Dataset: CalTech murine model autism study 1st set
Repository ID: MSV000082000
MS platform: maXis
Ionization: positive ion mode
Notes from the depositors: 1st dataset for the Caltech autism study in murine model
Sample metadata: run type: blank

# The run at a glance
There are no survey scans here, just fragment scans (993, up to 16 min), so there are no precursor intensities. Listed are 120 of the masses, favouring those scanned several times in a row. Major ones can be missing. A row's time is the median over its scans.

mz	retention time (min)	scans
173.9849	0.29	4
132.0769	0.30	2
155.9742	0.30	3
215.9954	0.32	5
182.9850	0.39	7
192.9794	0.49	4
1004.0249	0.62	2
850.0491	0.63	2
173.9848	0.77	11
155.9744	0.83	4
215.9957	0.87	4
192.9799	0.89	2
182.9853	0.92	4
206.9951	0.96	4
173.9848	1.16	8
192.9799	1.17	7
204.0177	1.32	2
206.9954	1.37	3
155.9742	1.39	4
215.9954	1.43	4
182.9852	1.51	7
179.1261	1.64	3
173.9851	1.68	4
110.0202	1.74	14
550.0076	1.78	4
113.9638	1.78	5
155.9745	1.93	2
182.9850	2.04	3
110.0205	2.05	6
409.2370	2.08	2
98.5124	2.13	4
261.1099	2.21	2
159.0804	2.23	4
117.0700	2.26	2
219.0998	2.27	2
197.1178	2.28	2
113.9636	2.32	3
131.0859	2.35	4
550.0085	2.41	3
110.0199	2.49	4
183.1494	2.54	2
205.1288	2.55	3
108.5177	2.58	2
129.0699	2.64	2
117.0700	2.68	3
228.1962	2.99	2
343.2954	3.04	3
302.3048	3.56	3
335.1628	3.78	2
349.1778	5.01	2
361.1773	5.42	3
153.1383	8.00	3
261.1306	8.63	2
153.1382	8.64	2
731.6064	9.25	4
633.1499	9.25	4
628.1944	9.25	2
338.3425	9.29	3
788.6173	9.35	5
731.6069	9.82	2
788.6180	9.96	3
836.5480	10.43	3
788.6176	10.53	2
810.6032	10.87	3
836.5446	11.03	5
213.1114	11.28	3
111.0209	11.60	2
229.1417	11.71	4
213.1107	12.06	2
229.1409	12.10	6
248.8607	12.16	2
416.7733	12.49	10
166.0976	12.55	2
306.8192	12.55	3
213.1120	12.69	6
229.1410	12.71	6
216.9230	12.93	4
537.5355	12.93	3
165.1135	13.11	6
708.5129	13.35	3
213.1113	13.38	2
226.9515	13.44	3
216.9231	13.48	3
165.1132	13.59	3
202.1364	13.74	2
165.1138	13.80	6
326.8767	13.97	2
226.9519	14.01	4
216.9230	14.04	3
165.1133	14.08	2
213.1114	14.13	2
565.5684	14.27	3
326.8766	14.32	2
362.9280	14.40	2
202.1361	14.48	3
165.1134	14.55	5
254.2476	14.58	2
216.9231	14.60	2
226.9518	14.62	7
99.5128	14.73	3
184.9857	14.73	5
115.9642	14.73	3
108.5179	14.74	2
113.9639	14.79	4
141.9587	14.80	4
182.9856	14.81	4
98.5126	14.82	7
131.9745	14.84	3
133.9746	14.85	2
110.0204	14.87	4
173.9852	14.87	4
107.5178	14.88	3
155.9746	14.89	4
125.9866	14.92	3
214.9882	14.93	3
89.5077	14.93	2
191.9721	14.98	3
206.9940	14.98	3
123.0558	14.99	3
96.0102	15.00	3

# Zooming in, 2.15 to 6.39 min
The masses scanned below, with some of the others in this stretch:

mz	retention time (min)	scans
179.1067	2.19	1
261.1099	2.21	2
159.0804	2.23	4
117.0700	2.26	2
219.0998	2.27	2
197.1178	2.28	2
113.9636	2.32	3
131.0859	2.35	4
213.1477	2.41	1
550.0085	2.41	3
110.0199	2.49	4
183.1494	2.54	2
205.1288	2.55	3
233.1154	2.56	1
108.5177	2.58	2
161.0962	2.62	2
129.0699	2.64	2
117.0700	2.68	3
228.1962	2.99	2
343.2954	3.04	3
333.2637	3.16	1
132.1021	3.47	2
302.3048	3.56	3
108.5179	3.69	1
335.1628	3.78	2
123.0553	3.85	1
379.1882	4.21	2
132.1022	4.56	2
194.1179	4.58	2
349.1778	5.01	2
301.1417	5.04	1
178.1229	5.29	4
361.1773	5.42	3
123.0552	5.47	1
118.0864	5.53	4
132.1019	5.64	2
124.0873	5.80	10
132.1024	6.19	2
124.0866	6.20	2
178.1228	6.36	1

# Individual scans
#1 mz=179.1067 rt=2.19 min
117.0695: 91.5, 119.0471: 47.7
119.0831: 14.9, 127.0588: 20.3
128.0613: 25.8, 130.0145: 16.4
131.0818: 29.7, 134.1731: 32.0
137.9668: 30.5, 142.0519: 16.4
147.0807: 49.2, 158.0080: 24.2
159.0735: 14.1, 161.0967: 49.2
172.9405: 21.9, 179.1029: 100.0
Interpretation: Losses from the precursor: H2O to 161.0967, CH4O to 147.0807.

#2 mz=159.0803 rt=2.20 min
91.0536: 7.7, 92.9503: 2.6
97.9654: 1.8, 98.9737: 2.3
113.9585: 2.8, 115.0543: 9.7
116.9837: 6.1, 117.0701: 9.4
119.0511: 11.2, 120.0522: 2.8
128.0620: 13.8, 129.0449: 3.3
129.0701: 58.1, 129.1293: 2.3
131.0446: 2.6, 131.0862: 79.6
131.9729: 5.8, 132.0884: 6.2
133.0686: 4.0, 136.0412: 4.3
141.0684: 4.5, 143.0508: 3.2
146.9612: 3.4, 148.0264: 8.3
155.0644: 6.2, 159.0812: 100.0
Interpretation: Ion formula C11H11O+; adduct and structure open.
Peaks:
  159.0812: C11H11O+ (precursor)
  141.0684: C11H9+ (H2O lost)
  131.0862: C10H11+ (CO lost)
  129.0701: C10H9+ (CH2O lost)
  128.0620: C10H8+•
  117.0701: C9H9+ (C2H2O lost)
  115.0543: C9H7+ (C2H4O lost)
  91.0536: C7H7+ (C4H4O lost)

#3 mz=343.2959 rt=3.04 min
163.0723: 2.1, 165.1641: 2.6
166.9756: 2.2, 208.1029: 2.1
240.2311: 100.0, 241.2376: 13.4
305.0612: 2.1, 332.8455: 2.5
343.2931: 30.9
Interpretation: Ion formula C19H39N2O3+; adduct and structure open.
Peaks:
  343.2931: C19H39N2O3+ (precursor)
  240.2311: C15H30NO+

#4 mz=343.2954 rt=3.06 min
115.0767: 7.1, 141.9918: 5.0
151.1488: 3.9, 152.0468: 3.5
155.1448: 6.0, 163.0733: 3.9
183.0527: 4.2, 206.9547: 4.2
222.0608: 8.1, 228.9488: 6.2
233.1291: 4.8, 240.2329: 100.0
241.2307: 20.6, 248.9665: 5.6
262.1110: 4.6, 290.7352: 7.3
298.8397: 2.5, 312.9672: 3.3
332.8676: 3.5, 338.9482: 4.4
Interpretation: Ion formula C19H39N2O3+; adduct and structure open.
Peaks:
  240.2329: C15H30NO+

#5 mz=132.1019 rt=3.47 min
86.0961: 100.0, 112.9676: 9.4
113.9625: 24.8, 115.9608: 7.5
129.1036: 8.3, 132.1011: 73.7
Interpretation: Likely formula C6H13NO2 ([M+H]+, ion C6H14NO2+). Class: Carboxylic acids and derivatives.
Peaks:
  132.1011: C6H14NO2+ (precursor)
  86.0961: C5H12N+ (CH2O2 lost)
Chance of each structure for C6H13NO2 [M+H]+:
  Isoleucine, CCC(C)C(N)C(=O)O (0.26)
  Leucine, CC(C)CC(N)C(=O)O (0.04)
  other (0.70)

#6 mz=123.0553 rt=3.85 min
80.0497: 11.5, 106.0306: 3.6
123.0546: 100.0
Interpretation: Likely formula C6H6N2O ([M+H]+, ion C6H7N2O+).
Peaks:
  123.0546: C6H7N2O+ (precursor)
  80.0497: C5H6N+ (HNCO lost)
Chance of each structure for C6H6N2O [M+H]+:
  Nicotinamide, NC(=O)c1cccnc1 (0.22)
  Isonicotinamide, NC(=O)c1ccncc1 (0.04)
  other (0.74)

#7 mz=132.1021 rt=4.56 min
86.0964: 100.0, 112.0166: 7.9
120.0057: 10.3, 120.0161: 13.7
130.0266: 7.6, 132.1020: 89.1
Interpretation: Likely formula C6H13NO2 ([M+H]+, ion C6H14NO2+). Class: Carboxylic acids and derivatives.
Peaks:
  132.1020: C6H14NO2+ (precursor)
  86.0964: C5H12N+ (CH2O2 lost)
Chance of each structure for C6H13NO2 [M+H]+:
  Isoleucine, CCC(C)C(N)C(=O)O (0.26)
  Leucine, CC(C)CC(N)C(=O)O (0.05)
  other (0.69)

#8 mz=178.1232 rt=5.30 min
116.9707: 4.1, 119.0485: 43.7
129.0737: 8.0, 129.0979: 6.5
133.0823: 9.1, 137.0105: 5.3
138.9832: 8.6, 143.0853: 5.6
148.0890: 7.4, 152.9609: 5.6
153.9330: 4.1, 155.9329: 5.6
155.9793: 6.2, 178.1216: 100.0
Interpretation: Ion formula C11H16NO+; adduct and structure open. A better scan would help confirm this.

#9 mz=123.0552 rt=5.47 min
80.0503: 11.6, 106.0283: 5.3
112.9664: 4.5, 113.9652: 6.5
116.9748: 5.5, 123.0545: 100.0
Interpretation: Likely formula C6H6N2O ([M+H]+, ion C6H7N2O+).
Peaks:
  123.0545: C6H7N2O+ (precursor)
  106.0283: C6H4NO+ (NH3 lost)
  80.0503: C5H6N+ (HNCO lost)
Chance of each structure for C6H6N2O [M+H]+:
  Nicotinamide, NC(=O)c1cccnc1 (0.32)
  Isonicotinamide, NC(=O)c1ccncc1 (0.03)
  other (0.65)

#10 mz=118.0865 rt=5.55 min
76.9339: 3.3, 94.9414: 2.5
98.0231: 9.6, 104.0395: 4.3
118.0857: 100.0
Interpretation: Tentative composition C5H12NO2+. A better scan would help confirm this.

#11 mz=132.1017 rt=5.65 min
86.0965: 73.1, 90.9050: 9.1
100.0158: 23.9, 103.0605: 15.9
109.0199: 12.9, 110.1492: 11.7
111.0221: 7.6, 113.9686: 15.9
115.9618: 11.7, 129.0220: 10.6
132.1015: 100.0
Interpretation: Likely formula C6H13NO2 ([M+H]+, ion C6H14NO2+).

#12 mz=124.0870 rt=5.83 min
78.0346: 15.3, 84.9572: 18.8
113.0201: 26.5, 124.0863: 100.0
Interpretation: Tentative composition C6H10N3+. A better scan would help confirm this.

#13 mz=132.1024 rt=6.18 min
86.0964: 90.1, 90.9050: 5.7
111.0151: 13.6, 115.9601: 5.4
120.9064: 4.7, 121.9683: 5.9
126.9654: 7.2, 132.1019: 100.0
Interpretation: Tentatively Leucine, CC(C)CC(N)C(=O)O or a related isomer (C6H13NO2, [M+H]+). A better scan would help confirm this.
Peaks:
  132.1019: C6H14NO2+ (precursor)
  86.0964: C5H12N+ (CH2O2 lost)

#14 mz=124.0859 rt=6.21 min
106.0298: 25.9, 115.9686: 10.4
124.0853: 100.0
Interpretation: Ion formula C6H10N3+; adduct and structure open. A better scan would help confirm this.

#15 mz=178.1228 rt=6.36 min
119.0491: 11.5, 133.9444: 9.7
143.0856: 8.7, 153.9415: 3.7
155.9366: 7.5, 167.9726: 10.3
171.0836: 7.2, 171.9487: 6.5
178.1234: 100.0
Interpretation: Tentative composition C11H16NO+.

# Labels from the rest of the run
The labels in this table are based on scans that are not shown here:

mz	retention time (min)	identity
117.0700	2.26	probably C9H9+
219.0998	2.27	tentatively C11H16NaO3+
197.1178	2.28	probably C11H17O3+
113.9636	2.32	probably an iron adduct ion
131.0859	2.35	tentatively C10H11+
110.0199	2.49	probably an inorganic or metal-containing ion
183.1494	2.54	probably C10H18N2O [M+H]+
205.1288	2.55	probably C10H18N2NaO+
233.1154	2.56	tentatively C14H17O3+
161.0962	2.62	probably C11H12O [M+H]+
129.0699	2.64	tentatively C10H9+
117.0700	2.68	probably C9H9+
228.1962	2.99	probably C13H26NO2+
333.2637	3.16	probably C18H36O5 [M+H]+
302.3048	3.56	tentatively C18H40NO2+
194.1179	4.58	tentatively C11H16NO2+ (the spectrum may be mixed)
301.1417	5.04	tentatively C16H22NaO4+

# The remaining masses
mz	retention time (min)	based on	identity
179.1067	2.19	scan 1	unassigned
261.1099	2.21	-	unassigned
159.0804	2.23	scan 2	C11H11O+
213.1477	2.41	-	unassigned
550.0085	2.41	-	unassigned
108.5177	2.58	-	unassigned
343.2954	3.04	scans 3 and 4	C19H39N2O3+
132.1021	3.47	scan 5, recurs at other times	probably C6H13NO2 [M+H]+ (perhaps background, or a peak's tail)
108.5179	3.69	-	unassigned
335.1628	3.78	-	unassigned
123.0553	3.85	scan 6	probably C6H6N2O [M+H]+
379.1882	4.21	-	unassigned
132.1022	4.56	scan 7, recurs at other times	probably C6H13NO2 [M+H]+ (perhaps background, or a peak's tail)
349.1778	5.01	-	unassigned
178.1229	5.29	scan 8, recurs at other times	probably C11H16NO+ (perhaps background, or a peak's tail)
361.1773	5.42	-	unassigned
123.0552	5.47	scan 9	probably C6H6N2O [M+H]+
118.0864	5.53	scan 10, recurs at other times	tentatively C5H12NO2+ (perhaps background, or a peak's tail)
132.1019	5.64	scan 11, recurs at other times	probably C6H13NO2 [M+H]+ (perhaps background, or a peak's tail)
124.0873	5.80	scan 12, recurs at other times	tentatively C6H10N3+ (perhaps background, or a peak's tail)
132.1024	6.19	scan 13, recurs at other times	tentatively Leucine or an isomer, C6H13NO2 [M+H]+ (perhaps background, or a peak's tail)
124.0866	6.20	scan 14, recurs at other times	probably C6H10N3+ (perhaps background, or a peak's tail)
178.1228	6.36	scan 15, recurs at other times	tentatively C11H16NO+ (perhaps background, or a peak's tail)